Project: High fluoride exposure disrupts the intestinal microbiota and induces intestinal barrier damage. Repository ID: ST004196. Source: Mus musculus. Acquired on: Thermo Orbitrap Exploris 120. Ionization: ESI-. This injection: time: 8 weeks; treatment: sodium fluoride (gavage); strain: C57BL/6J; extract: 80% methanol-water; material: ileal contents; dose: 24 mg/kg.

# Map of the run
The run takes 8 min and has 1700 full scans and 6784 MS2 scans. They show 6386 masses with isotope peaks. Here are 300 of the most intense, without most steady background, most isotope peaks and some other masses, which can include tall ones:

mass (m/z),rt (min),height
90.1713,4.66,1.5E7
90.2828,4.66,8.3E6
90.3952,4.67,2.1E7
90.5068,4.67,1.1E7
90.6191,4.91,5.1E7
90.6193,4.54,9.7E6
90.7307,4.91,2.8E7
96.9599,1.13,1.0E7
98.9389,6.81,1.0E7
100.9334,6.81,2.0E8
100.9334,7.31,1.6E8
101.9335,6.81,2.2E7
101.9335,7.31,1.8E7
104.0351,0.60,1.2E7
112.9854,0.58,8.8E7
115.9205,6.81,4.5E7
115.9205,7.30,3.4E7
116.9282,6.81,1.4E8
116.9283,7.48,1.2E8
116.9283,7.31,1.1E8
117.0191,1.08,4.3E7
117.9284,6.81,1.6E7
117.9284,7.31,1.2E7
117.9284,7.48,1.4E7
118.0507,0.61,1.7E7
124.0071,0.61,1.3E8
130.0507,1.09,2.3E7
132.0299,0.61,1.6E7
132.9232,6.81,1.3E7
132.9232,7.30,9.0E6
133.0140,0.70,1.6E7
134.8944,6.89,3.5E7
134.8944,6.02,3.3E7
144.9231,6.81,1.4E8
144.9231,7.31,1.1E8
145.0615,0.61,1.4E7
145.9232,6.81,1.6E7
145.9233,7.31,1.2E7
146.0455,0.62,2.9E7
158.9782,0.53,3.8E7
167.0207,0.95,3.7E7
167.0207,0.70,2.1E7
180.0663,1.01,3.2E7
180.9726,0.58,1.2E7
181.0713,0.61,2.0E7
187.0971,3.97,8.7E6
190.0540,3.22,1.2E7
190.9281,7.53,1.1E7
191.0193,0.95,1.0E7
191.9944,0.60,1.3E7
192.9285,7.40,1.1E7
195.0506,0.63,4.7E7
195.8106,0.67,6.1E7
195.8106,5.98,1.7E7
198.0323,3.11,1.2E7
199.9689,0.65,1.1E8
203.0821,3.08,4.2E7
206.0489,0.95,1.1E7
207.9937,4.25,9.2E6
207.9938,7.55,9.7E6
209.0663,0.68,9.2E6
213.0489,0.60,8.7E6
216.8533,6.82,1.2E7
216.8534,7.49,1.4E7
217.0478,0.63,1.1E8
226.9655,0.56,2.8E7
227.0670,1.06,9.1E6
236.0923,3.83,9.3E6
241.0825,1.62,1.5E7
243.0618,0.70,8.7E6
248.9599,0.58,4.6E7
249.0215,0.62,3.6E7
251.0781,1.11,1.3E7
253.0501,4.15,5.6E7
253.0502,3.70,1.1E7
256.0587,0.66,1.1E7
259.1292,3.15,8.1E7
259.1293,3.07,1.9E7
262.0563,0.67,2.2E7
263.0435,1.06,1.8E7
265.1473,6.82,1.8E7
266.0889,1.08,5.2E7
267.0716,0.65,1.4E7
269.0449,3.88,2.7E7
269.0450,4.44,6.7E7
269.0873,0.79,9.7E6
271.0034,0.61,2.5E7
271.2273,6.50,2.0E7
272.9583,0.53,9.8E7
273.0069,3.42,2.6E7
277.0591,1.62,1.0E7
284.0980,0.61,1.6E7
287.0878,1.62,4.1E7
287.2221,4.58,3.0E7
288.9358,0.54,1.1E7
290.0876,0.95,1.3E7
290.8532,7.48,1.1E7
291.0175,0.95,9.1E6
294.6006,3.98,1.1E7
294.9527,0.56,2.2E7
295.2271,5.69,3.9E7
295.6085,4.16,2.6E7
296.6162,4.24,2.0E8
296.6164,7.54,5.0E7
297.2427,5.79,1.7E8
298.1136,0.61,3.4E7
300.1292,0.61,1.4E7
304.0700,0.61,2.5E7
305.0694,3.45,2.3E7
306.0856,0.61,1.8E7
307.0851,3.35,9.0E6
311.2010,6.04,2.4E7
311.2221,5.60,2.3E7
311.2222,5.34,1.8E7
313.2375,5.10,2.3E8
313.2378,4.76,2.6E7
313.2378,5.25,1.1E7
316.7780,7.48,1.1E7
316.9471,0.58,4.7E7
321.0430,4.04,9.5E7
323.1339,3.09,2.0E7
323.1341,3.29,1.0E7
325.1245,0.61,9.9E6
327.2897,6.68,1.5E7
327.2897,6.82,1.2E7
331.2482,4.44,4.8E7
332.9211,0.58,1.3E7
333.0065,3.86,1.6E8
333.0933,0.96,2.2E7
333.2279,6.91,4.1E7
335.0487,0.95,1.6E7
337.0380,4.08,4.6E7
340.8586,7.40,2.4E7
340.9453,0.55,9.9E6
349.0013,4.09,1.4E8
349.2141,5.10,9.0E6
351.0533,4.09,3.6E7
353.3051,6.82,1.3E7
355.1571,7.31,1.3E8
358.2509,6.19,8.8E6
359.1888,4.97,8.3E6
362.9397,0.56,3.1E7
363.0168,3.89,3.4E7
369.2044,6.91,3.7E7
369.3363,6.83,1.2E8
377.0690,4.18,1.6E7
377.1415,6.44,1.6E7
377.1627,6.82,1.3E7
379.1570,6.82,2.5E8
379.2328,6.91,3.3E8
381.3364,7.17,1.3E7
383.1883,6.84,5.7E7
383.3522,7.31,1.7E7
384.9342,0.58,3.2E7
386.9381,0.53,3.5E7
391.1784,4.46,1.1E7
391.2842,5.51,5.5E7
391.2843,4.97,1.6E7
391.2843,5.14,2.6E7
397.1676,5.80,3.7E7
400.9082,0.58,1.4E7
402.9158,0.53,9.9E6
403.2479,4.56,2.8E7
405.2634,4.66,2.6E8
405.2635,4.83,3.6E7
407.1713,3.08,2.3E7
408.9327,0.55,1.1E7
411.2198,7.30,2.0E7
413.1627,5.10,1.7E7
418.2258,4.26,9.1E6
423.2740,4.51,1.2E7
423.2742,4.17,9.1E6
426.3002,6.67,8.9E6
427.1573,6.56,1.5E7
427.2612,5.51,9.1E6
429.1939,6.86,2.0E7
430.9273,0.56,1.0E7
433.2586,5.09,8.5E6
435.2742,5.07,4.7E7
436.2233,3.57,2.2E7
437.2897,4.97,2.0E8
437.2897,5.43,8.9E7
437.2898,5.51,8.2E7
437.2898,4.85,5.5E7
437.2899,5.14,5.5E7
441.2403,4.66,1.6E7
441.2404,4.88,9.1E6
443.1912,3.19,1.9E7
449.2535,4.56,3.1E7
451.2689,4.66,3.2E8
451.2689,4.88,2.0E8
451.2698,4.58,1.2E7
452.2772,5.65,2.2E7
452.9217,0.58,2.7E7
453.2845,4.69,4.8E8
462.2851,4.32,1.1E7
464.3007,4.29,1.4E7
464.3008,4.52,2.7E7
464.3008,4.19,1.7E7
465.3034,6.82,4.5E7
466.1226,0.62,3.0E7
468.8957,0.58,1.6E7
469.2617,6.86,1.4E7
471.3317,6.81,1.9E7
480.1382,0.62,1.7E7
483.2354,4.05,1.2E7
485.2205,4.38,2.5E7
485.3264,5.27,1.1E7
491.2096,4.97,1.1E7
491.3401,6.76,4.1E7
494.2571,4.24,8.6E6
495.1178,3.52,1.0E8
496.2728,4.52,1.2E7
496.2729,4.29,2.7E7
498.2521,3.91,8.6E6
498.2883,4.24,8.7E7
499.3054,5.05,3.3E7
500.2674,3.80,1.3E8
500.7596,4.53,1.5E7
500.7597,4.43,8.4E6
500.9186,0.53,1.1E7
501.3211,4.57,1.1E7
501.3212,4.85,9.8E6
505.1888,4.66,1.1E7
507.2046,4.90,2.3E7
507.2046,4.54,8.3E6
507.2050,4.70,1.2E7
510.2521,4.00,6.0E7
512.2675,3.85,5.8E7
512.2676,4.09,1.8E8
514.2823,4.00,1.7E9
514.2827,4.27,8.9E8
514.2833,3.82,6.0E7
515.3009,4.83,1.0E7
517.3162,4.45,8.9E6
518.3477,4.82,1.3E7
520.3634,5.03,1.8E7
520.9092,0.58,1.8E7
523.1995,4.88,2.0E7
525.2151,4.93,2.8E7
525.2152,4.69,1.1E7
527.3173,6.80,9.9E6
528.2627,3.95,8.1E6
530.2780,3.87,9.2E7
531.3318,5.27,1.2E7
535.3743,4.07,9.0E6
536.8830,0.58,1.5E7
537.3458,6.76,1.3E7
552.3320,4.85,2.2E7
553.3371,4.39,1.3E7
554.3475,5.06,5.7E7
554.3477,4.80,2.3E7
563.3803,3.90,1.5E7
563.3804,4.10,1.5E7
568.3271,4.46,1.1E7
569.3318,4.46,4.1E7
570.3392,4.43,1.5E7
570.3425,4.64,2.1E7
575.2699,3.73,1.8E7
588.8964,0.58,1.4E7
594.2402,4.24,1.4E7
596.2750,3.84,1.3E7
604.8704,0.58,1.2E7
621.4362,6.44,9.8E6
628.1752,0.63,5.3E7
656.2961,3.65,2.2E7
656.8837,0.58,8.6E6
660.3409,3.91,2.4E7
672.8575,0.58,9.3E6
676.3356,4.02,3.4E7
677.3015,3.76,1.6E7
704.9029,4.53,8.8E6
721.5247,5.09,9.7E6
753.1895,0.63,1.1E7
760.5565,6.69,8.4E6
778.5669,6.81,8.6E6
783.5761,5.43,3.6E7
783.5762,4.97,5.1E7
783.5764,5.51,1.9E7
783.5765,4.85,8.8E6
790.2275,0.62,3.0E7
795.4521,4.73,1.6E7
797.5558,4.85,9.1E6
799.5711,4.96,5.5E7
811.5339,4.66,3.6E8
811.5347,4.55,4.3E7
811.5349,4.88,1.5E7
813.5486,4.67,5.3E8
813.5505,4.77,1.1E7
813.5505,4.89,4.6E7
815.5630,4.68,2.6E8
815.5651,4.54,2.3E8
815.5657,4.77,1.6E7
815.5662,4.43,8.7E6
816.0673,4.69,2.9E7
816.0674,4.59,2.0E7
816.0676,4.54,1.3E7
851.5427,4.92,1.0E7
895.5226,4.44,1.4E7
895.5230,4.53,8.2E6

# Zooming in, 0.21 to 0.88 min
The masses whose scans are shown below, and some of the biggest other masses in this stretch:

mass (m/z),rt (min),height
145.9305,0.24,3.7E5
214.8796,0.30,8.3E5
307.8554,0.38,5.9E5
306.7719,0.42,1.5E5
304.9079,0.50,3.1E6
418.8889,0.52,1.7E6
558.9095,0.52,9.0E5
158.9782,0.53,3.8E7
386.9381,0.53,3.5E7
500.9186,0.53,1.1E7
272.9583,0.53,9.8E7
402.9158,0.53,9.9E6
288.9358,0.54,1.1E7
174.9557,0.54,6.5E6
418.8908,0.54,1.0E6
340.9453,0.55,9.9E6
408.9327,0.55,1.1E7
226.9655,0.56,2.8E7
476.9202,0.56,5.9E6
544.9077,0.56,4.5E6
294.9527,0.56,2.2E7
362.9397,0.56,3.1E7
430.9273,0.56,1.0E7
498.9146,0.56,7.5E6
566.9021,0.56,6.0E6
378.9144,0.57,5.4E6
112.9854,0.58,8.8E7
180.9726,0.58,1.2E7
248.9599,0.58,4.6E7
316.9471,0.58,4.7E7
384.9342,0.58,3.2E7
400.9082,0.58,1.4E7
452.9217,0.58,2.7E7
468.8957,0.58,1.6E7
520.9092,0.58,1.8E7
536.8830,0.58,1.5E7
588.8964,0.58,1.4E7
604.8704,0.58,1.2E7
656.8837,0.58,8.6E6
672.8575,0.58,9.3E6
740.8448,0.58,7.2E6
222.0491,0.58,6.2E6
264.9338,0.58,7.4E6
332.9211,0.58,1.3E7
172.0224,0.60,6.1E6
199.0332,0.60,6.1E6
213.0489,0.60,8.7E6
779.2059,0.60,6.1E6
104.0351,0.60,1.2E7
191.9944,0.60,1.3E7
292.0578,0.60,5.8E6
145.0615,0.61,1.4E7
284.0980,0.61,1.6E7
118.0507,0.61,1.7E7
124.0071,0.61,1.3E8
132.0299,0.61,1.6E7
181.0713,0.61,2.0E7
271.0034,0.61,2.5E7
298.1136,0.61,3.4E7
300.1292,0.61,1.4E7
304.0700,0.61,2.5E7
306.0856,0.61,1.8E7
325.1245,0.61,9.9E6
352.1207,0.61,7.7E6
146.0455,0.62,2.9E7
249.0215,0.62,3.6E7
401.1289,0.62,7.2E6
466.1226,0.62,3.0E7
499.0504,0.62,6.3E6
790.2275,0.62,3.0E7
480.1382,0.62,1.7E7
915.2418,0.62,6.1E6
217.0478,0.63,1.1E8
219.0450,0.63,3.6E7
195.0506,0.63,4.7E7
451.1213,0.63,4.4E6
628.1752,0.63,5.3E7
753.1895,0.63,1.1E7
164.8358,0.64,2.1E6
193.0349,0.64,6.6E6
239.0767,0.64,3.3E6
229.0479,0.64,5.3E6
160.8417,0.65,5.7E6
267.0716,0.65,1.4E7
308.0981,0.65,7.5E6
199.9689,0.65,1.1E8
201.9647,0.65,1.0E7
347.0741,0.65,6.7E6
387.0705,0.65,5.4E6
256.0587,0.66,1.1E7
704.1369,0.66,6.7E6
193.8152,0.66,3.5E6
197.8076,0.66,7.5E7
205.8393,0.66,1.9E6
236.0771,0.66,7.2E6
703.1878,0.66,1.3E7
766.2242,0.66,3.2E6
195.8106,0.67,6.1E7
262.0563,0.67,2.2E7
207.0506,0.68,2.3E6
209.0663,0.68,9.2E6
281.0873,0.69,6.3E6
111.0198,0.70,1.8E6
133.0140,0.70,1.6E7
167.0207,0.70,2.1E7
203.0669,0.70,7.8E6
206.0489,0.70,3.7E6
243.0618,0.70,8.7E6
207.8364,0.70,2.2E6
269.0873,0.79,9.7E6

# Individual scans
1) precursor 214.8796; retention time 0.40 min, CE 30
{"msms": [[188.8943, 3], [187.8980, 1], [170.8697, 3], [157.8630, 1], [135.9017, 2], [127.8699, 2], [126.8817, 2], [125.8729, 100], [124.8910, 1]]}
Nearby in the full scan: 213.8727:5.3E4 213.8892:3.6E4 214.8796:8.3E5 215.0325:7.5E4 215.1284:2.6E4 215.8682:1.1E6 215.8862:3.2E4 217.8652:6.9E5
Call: Likely inorganic or metal-containing ion. Confidence 0.80.

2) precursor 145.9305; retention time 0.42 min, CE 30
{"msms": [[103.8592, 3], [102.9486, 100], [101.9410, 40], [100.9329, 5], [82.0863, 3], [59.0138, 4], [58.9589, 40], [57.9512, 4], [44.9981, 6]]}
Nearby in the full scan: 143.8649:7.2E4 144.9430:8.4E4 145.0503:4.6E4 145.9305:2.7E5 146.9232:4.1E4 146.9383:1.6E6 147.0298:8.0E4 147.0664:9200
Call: Likely inorganic or metal-containing ion. Confidence 0.80.

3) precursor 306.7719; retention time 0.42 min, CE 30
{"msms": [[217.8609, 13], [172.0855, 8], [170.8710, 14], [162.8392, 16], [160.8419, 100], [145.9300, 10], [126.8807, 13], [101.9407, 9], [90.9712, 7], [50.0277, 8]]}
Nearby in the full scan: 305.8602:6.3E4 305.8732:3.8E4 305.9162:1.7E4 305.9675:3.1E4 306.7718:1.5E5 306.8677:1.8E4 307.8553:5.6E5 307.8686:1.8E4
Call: Likely inorganic or metal-containing ion. Confidence 0.80.

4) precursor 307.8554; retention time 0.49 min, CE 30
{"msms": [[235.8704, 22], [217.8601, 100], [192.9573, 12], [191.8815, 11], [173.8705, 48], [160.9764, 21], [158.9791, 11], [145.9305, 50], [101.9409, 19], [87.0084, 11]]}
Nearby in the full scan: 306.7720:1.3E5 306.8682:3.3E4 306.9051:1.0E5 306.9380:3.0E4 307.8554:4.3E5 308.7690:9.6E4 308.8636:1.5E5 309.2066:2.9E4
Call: Likely inorganic or metal-containing ion. Confidence 0.80.

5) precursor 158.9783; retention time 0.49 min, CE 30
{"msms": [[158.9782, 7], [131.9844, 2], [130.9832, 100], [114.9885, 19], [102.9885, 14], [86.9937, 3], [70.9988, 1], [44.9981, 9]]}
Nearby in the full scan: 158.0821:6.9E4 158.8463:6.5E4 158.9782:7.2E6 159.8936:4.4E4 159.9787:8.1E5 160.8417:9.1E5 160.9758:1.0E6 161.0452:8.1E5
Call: Probably not a sample metabolite as such: magnesium adduct ion, MgC3H3O6-. Confidence 0.86.

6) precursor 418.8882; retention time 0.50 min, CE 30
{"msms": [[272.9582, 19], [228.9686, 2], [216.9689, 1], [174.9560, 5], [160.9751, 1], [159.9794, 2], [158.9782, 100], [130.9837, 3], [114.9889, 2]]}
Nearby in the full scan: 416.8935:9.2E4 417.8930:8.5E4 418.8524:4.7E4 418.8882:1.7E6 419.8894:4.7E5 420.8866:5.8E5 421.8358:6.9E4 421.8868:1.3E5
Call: Likely inorganic or metal-containing ion. Confidence 0.80.

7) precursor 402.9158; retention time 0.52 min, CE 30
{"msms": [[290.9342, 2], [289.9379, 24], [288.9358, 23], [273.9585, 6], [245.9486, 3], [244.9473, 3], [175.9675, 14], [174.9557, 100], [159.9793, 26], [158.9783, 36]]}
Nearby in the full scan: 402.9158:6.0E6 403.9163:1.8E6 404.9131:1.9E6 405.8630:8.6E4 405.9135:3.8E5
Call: Likely inorganic or metal-containing ion. Confidence 0.80.

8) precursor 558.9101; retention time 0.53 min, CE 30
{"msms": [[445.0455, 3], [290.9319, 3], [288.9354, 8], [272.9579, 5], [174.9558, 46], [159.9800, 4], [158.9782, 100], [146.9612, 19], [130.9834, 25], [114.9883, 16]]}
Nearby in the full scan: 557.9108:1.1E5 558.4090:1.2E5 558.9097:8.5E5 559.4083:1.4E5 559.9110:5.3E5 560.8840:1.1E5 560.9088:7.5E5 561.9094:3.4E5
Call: Likely inorganic or metal-containing ion. Confidence 0.80.

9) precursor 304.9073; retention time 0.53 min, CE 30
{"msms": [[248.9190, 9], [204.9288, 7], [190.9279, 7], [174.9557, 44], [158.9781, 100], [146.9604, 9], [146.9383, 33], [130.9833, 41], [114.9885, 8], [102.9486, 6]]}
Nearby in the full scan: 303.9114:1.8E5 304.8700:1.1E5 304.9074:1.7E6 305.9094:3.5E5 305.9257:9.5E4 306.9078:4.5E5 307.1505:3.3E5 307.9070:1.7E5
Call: Likely inorganic or metal-containing ion. Confidence 0.80.

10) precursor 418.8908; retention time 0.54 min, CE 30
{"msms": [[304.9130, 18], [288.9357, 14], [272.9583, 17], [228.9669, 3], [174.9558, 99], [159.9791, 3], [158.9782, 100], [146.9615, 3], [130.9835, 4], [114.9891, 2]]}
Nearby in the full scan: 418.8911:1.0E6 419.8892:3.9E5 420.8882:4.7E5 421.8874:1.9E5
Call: Likely inorganic or metal-containing ion. Confidence 0.80.

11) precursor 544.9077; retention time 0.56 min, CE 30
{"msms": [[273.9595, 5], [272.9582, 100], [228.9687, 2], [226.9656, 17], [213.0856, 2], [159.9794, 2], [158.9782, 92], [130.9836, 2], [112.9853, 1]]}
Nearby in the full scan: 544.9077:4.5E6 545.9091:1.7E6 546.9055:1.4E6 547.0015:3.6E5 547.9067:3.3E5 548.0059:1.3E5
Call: Likely inorganic or metal-containing ion. Confidence 0.80.

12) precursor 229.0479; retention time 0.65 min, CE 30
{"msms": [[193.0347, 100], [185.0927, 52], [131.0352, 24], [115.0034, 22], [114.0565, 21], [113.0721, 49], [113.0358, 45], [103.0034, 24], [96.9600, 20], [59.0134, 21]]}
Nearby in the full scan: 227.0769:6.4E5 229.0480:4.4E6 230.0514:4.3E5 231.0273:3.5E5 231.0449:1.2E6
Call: Formula: undetermined. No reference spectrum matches.

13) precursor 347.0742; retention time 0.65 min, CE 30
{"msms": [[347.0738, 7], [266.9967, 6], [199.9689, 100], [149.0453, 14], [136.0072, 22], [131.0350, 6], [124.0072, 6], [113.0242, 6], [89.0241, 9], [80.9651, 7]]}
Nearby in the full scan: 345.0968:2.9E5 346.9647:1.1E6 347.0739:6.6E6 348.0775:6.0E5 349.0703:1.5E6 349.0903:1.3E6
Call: Formula: undetermined. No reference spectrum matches.

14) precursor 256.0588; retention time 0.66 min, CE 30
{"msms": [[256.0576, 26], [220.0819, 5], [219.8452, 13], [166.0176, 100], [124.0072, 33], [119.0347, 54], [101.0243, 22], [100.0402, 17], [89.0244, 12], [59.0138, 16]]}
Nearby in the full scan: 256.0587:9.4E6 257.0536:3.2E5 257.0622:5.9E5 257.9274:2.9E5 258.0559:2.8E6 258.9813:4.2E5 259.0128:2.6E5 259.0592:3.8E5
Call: The ion is C8H15ClNO6-.

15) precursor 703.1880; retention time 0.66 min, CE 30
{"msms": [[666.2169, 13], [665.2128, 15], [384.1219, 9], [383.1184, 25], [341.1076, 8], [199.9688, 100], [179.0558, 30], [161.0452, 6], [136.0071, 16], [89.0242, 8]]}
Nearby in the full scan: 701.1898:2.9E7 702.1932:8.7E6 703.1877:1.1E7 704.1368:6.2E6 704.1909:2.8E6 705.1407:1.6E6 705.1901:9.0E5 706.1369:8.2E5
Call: Formula: undetermined. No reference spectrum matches.

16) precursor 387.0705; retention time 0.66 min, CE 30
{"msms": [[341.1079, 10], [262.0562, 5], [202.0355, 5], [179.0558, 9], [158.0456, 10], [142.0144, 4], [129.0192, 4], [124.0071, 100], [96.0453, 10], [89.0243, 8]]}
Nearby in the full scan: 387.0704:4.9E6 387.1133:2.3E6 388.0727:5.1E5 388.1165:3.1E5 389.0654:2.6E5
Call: Formula candidates: C13H16N4O8P- 0.53; C11H19N2O11S- 0.30. If right, neutral C13H17N4O8P, [M-H]-. If C13H16N4O8P-: assigned product ions: 158.0456 C6H8NO4-, 96.0453 C5H6NO-, 89.0243 C3H5O3-. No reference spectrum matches.

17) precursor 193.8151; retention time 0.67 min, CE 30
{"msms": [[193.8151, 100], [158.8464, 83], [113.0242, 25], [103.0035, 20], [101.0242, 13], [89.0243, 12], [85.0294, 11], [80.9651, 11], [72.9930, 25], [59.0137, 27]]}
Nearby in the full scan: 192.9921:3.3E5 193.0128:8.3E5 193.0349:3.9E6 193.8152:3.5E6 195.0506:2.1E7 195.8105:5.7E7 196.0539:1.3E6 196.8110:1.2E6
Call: Formula: undetermined. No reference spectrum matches. The spectrum may be mixed.

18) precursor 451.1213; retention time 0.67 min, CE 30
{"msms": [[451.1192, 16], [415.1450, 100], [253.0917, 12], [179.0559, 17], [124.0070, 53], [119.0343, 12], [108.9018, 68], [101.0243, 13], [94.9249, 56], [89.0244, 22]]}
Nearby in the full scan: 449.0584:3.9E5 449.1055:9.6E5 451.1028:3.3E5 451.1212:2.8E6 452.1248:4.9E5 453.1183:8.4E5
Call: Likely formula C15H28O13 ([M+Cl]-, ion C15H28ClO13-).

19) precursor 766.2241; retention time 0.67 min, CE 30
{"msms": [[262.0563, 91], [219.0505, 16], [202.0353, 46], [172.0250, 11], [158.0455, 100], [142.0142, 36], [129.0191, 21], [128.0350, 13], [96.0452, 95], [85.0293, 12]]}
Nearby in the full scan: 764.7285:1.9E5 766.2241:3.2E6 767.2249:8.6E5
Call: Formula: undetermined. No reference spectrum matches.

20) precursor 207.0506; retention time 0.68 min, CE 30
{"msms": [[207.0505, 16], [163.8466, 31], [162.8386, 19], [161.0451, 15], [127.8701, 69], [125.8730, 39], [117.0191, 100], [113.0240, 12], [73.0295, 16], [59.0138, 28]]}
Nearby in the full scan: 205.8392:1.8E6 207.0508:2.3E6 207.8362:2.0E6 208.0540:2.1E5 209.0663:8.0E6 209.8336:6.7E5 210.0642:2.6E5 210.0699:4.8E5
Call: Tentative composition C7H11O7-. Confidence 0.57.
Peak assignments:
  m/z 207.0505 C7H11O7- precursor
  m/z 161.0451 C6H9O5- (CH2O2 lost)
  m/z 117.0191 C4H5O4- (C3H6O3 lost)
  m/z 113.0240 C5H5O3- (C2H6O4 lost)
  m/z 73.0295 C3H5O2-
  m/z 59.0138 C2H3O2-

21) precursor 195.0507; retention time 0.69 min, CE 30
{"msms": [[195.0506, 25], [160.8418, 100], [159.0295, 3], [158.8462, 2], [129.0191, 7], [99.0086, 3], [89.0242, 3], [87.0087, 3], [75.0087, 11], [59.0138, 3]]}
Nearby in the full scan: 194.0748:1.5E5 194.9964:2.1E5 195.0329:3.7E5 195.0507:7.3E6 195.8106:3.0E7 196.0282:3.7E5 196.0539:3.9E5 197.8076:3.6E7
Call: The ion is C6H11O7-. Some main peaks are unassigned, so the spectrum may be mixed. The spectrum may be mixed.

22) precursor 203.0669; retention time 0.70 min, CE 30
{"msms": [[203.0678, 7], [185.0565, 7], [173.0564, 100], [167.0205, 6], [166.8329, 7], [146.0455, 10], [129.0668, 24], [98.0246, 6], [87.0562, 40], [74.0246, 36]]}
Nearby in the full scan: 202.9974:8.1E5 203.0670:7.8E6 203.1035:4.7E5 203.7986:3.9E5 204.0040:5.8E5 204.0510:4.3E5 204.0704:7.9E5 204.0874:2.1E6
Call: [M-H]- of C7H12N2O5; a weak lead is 2-[[(2S)-2-acetamido-3-hydroxypropanoyl]amino]acetic acid, CC(=O)NC(CO)C(=O)NCC(=O)O or something close to it. Confidence 0.53.
Peak assignments:
  m/z 203.0678 C7H11N2O5- precursor
  m/z 185.0565 C7H9N2O4- (H2O lost)
  m/z 173.0564 C6H9N2O4- (CH2O lost)
  m/z 146.0455 C5H8NO4- (C2H3NO lost)
  m/z 129.0668 C5H9N2O2- (C2H2O3 lost)
  m/z 98.0246 C4H4NO2-
  m/z 87.0562 C3H7N2O-
  m/z 74.0246 C2H4NO2-

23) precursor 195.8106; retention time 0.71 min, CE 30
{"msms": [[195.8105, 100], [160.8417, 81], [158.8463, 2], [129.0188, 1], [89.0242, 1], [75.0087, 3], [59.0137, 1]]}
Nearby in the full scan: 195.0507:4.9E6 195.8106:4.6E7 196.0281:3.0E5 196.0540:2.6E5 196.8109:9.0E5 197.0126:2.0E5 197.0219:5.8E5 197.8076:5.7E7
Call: Likely inorganic or metal-containing ion. Confidence 0.80.

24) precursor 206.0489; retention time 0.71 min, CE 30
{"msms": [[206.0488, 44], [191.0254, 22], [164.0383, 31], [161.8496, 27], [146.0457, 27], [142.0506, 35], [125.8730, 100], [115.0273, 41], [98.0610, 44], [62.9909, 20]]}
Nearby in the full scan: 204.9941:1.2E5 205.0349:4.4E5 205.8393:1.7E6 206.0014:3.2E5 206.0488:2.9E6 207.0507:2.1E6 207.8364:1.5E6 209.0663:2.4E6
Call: Mass differences fit C2H2O to 164.0383. Formula: undetermined. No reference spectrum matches.

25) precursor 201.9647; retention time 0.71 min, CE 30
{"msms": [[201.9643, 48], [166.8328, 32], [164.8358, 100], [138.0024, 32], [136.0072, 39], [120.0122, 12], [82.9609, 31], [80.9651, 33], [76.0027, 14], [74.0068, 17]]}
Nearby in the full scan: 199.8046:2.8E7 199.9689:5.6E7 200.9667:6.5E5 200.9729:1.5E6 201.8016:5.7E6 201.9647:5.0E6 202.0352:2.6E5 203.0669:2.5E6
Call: Tentative composition C3H5FNO4S2-. The spectrum may be mixed.

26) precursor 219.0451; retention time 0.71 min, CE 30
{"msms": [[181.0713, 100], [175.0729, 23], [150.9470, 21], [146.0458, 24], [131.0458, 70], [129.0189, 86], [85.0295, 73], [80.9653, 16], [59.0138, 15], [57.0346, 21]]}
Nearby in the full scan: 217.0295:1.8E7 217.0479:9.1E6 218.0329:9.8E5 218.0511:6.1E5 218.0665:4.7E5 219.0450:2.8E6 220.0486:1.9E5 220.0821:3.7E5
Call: Formula: undetermined. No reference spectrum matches.

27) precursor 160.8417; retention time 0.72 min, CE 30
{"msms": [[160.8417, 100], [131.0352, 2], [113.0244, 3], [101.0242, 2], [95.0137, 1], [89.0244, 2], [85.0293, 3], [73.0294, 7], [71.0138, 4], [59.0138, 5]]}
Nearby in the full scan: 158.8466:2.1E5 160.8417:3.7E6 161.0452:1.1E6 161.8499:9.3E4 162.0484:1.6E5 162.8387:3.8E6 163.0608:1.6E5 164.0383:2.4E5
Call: Formula: undetermined. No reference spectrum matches.

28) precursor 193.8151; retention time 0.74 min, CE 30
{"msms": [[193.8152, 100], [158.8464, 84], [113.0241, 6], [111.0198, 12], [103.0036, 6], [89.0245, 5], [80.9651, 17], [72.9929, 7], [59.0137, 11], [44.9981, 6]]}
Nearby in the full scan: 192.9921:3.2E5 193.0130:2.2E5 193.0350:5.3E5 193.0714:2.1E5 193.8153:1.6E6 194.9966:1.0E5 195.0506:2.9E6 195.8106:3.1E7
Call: Formula: undetermined. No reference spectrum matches.

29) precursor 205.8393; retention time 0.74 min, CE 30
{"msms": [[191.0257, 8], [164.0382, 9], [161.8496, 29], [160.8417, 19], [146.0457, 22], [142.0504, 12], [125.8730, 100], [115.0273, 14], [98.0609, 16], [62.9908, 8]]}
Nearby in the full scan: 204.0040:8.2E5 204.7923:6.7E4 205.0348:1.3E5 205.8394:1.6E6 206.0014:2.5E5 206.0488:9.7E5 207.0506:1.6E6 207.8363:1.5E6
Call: Mass differences fit CO2 to 161.8496. Formula: undetermined. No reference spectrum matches.

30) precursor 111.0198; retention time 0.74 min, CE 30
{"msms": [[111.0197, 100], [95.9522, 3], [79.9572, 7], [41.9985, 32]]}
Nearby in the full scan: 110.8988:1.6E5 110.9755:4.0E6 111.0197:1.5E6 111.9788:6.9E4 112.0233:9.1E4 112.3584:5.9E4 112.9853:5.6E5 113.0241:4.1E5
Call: Likely formula C4H4N2O2 ([M-H]-, ion C4H3N2O2-). Confidence 0.73. The spectrum may be mixed.
Ranked candidates for C4H4N2O2 [M-H]-:
  Uracil, O=c1cc[nH]c(=O)[nH]1: 0.36
  something else: 0.64
Peak assignments:
  m/z 111.0197 C4H3N2O2- precursor
  m/z 41.9985 CNO- (C3H3NO lost)

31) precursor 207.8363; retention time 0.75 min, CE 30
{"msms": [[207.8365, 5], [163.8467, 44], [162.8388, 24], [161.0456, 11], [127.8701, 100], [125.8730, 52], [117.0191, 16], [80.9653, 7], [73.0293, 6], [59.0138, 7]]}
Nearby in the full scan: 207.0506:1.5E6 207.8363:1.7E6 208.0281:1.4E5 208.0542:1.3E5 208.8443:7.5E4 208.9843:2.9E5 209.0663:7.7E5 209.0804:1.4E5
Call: Likely inorganic or metal-containing ion. Confidence 0.80. The spectrum may be mixed.

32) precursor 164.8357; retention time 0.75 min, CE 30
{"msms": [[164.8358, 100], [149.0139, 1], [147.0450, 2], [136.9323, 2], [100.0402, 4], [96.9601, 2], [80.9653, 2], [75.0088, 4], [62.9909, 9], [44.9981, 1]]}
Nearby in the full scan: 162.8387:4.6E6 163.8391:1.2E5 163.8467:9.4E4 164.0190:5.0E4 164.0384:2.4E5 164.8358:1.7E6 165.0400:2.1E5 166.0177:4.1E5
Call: Formula: undetermined. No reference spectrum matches.

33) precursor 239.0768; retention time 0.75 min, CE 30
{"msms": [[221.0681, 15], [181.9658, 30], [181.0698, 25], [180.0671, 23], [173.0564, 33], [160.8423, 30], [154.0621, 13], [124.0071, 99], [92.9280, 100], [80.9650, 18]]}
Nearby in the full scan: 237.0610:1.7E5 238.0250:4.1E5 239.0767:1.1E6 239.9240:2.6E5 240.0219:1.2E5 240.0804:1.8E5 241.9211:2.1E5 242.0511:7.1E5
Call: Tentative composition C8H15O8-. This scan alone may not settle the call. Some main peaks are unassigned, so the spectrum may be mixed.

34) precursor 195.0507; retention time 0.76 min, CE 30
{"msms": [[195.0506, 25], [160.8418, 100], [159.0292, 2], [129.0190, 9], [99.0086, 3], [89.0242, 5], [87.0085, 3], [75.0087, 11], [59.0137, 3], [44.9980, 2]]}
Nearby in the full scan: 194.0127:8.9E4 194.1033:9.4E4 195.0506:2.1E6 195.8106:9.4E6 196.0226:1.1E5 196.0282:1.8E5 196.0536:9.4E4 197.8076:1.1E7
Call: The ion is C6H11O7-. Some main peaks are unassigned, so the spectrum may be mixed. The spectrum may be mixed.

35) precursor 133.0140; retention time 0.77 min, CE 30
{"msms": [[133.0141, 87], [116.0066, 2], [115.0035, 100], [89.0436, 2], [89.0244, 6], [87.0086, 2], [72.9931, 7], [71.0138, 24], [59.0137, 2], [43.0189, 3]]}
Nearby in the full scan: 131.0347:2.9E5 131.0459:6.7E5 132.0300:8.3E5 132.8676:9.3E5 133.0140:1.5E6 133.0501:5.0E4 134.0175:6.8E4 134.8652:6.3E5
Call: [M-H]-, C4H6O5, O=C(O)CC(O)C(=O)O, Malic acid [level 2].
Peak assignments:
  m/z 133.0141 C4H5O5- precursor
  m/z 115.0035 C4H3O4- (H2O lost)
  m/z 89.0244 C3H5O3- (CO2 lost)
  m/z 87.0086 C3H3O3- (CH2O2 lost)
  m/z 72.9931 C2HO3- (C2H4O2 lost)
  m/z 71.0138 C3H3O2- (CH2O3 lost)
  m/z 59.0137 C2H3O2- acetate or sugar cross-ring ion
  m/z 43.0189 C2H3O- (C2H2O4 lost)

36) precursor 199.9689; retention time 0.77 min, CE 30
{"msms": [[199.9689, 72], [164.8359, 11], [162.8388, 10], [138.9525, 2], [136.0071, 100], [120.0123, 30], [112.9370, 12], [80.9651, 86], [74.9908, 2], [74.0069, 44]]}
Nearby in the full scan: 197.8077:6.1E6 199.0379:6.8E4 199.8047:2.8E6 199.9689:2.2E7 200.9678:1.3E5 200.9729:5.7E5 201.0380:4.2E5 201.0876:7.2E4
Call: [M-H]-, C3H7NO5S2, NC(CSS(=O)(=O)O)C(=O)O, Cysteine-S-sulfate [level 2].
Peak assignments:
  m/z 199.9689 C3H6NO5S2- precursor
  m/z 136.0071 C3H6NO3S- (O2S lost)
  m/z 120.0123 C3H6NO2S- (SO3 lost)
  m/z 112.9370 HO3S2- (C3H5NO2 lost)
  m/z 80.9651 HO3S-
  m/z 74.0069 C2H4NS-

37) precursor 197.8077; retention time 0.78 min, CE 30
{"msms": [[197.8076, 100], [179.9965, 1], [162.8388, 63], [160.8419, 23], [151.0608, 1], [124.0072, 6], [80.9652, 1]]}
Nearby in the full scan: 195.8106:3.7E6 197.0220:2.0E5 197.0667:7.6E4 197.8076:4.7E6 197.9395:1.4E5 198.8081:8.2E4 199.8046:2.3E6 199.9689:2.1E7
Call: Likely inorganic or metal-containing ion. Confidence 0.80.

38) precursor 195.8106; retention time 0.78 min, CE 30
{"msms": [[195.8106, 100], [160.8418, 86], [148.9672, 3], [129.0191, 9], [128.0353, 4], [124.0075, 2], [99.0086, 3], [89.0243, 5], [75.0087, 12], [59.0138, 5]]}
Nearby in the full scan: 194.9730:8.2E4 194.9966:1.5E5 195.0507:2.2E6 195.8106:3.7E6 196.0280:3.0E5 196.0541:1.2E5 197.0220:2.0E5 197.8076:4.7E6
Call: Likely inorganic or metal-containing ion. This scan alone may not settle the call. Confidence 0.68.

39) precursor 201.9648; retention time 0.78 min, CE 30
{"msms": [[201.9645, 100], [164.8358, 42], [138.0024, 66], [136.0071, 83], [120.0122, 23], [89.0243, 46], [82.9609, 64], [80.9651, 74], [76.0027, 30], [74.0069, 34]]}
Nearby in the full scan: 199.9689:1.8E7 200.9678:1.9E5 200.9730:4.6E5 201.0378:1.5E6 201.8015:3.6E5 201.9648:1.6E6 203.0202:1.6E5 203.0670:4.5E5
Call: Tentative composition C3H5FNO4S2-. Confidence 0.89.
Peak assignments:
  m/z 201.9645 C3H5FNO4S2- precursor
  m/z 138.0024 C3H5FNO2S- (O2S lost)
  m/z 89.0243 C3H5O3-
  m/z 82.9609 FO2S-
  m/z 80.9651 HO3S-
  m/z 74.0069 C2H4NS-

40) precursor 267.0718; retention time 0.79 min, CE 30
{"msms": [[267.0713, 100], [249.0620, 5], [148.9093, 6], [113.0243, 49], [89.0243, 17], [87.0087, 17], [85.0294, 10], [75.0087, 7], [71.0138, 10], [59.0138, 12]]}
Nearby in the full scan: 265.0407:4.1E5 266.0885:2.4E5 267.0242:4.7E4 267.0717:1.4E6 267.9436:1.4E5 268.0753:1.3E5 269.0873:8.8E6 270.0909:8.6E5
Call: Likely formula C9H16O9 ([M-H]-, ion C9H15O9-). Confidence 0.98.
Ranked candidates for C9H16O9 [M-H]-:
  O=C(O)C1OC(OCC(O)CO)C(O)C(O)C1O (in silico): 0.06
  O=C(O)C1OC(C(O)C(O)CO)C(O)C(O)C1O: 0.05
  O=C(O)C1OC(OC(CO)CO)C(O)C(O)C1O (in silico): 0.04
  something else: 0.85
Peak assignments:
  m/z 267.0713 C9H15O9- precursor
  m/z 249.0620 C9H13O8- (H2O lost)
  m/z 113.0243 C5H5O3-
  m/z 89.0243 C3H5O3-
  m/z 87.0087 C3H3O3-
  m/z 85.0294 C4H5O2-
  m/z 75.0087 C2H3O3-
  m/z 71.0138 C3H3O2-
  m/z 59.0138 C2H3O2-

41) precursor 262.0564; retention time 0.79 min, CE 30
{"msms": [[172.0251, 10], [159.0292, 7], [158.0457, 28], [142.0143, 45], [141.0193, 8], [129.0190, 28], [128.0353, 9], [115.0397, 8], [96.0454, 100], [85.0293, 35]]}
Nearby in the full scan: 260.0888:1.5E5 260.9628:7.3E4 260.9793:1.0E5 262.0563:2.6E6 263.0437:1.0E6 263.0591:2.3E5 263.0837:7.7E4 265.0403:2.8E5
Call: Likely formula C9H13NO8 ([M-H]-, ion C9H12NO8-). Confidence 0.96.
Ranked candidates for C9H13NO8 [M-H]-:
  Ascorbalamic acid, O=C(O)C1CC(O)(C2(O)OCC(O)C2O)C(=O)N1: 0.27
  O=C1NC(=O)C(C2OC(CO)C(O)C(O)C2O)O1: 0.05
  something else: 0.68
Peak assignments:
  m/z 172.0251 C6H6NO5- (C3H6O3 lost)
  m/z 159.0292 C6H7O5-
  m/z 158.0457 C6H8NO4-
  m/z 142.0143 C5H4NO4-
  m/z 141.0193 C6H5O4-
  m/z 129.0190 C5H5O4-
  m/z 128.0353 C5H6NO3-
  m/z 115.0397 C5H7O3-
  m/z 96.0454 C5H6NO-
  m/z 85.0293 C4H5O2-

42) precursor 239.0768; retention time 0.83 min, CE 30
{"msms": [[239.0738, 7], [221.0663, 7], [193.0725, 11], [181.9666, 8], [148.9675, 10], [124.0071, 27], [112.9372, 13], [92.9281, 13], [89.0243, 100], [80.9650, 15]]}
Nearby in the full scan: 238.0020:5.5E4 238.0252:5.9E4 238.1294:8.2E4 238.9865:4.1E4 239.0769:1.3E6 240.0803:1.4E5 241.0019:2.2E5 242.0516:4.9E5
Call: The ion is C8H15O8-. Confidence 0.98.
Peak assignments:
  m/z 221.0663 C8H13O7- (H2O lost)
  m/z 89.0243 C3H5O3-

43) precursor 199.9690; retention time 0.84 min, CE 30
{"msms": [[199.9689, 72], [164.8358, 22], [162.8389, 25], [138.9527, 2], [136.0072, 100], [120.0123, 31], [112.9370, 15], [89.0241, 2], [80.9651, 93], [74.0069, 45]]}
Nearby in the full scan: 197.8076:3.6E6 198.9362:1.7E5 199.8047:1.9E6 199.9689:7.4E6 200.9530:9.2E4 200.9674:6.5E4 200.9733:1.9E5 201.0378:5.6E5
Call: C3H7NO5S2, seen as [M-H]-. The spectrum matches Cysteine-S-sulfate, S(=O)(=O)(O)SCC(N)C(=O)O (MSI level 2).
Peak assignments:
  m/z 199.9689 C3H6NO5S2- precursor
  m/z 136.0072 C3H6NO3S- (O2S lost)
  m/z 120.0123 C3H6NO2S- (SO3 lost)
  m/z 112.9370 HO3S2- (C3H5NO2 lost)
  m/z 80.9651 HO3S-
  m/z 74.0069 C2H4NS-

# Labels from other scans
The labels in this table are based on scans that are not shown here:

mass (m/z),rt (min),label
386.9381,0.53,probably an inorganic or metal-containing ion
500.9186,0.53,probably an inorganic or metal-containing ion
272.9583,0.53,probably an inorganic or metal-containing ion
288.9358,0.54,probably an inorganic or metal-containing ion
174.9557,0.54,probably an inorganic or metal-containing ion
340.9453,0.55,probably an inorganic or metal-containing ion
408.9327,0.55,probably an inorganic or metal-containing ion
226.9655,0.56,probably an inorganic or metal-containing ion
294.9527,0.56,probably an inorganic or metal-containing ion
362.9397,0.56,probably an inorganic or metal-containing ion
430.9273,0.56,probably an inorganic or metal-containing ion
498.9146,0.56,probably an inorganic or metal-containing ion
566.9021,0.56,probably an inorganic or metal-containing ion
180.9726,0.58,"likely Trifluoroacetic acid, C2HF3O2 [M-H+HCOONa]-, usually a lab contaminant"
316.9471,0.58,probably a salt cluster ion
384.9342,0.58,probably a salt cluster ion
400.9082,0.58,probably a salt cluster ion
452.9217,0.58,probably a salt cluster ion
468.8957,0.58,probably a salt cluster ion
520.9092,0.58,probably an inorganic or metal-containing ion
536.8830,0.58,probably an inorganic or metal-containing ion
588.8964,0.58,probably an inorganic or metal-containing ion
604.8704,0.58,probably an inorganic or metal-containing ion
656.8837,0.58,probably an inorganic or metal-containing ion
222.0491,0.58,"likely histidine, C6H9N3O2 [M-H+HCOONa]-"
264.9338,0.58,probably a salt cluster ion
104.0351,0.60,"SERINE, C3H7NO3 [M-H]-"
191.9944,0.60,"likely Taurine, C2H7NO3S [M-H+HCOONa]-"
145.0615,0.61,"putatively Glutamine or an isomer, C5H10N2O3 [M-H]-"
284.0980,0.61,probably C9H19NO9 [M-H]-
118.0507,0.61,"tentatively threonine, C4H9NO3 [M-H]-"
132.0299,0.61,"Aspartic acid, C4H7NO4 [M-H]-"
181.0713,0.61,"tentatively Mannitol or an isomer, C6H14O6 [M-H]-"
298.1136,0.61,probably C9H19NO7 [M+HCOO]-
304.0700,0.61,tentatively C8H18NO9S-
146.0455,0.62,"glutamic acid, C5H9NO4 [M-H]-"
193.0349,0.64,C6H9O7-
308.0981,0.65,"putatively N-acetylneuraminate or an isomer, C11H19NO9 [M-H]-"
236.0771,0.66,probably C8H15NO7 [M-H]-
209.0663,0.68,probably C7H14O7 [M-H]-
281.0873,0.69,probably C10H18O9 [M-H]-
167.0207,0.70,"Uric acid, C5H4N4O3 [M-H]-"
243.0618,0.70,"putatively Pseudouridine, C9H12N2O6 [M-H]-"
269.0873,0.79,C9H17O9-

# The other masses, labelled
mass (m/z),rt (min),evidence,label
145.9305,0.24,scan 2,probably an inorganic or metal-containing ion
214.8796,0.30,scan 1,probably an inorganic or metal-containing ion
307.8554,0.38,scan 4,probably an inorganic or metal-containing ion
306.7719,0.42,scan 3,probably an inorganic or metal-containing ion
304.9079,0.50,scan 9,probably an inorganic or metal-containing ion
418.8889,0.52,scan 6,probably an inorganic or metal-containing ion
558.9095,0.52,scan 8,probably an inorganic or metal-containing ion
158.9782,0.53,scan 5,probably a magnesium adduct ion
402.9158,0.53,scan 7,probably an inorganic or metal-containing ion
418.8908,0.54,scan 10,probably an inorganic or metal-containing ion
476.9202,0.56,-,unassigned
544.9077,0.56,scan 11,probably an inorganic or metal-containing ion
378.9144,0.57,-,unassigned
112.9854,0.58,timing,"probably [M-H]- of the molecule that gives 180.9726 (likely Trifluoroacetic acid), usually a lab contaminant"
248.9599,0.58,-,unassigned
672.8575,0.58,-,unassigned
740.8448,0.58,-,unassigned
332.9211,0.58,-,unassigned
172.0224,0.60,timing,probably [M-H+HCOONa]- of the molecule that gives 104.0351 (SERINE)
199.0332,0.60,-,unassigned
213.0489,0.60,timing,probably [M-H+HCOONa]- of the molecule that gives 145.0615 (putatively Glutamine or an isomer)
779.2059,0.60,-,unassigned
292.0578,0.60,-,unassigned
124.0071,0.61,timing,probably [M-H]- of the molecule that gives 191.9944 (likely Taurine)
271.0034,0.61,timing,probably [2M+Na-2H]- of the molecule that gives 191.9944 (likely Taurine)
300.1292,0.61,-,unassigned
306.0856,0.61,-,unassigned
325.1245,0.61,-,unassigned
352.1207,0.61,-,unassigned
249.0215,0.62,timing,probably [2M-H]- of the molecule that gives 191.9944 (likely Taurine)
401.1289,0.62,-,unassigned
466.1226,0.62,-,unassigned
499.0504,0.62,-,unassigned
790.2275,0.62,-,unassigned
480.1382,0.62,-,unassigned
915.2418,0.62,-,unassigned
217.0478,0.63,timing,probably [M+Cl]- of the molecule that gives 181.0713 (tentatively Mannitol or an isomer)
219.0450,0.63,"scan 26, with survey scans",probably an isotope peak of 217.0478
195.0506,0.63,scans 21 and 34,probably C6H11O7- (the spectrum may be mixed)
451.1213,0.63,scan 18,probably C15H28O13 [M+Cl]-
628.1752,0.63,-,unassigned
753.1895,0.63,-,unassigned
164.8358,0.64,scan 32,unassigned
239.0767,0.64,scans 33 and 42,tentatively C8H15O8- (the spectrum may be mixed)
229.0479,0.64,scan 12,unassigned
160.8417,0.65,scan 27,unassigned
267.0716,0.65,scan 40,probably C9H16O9 [M-H]-
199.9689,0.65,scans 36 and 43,"putatively Cysteine-S-sulfate, C3H7NO5S2 [M-H]-"
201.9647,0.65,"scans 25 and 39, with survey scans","probably an isotope peak of 199.9689, and not the ion that its scan alone suggests"
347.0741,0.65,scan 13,unassigned
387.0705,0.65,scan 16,unassigned
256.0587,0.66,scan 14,probably C8H15ClNO6-
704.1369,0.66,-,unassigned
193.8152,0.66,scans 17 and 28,unassigned
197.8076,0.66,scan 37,probably an inorganic or metal-containing ion
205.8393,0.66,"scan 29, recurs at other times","unassigned (perhaps background, or a peak's tail)"
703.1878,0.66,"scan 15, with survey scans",probably an isotope peak of 701.1898
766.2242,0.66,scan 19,unassigned
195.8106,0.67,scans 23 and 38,probably an inorganic or metal-containing ion
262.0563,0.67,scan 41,probably C9H13NO8 [M-H]-
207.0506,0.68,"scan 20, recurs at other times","tentatively C7H11O7- (perhaps background, or a peak's tail)"
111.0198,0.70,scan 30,probably C4H4N2O2 [M-H]- (the spectrum may be mixed)
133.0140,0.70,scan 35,"putatively Malic acid, C4H6O5 [M-H]-"
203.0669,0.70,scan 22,"tentatively 2-[[(2S)-2-acetamido-3-hydroxypropanoyl]amino]acetic acid or an isomer, C7H12N2O5 [M-H]-"
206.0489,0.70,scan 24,unassigned
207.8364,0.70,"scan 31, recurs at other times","probably an inorganic or metal-containing ion (perhaps background, or a peak's tail)"

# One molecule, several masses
- At 0.58 min, 2 masses probably come from one molecule, likely Trifluoroacetic acid (C2HF3O2), usually a lab contaminant: 180.9726 [M-H+HCOONa]- and 112.9854 [M-H]-.
- At 0.60 min, 4 masses probably come from one molecule, likely Taurine (C2H7NO3S): 191.9944 [M-H+HCOONa]-, 124.0071 [M-H]-, 249.0215 [2M-H]- and 271.0034 [2M+Na-2H]-.
- At 0.60 min, 2 masses probably come from one molecule, SERINE (C3H7NO3): 104.0351 [M-H]- and 172.0224 [M-H+HCOONa]-.
- At 0.61 min, 2 masses probably come from one molecule, putatively Glutamine or an isomer (C5H10N2O3): 145.0615 [M-H]- and 213.0489 [M-H+HCOONa]-.
- At 0.61 min, 2 masses probably come from one molecule, tentatively Mannitol or an isomer (C6H14O6): 181.0713 [M-H]- and 217.0478 [M+Cl]-.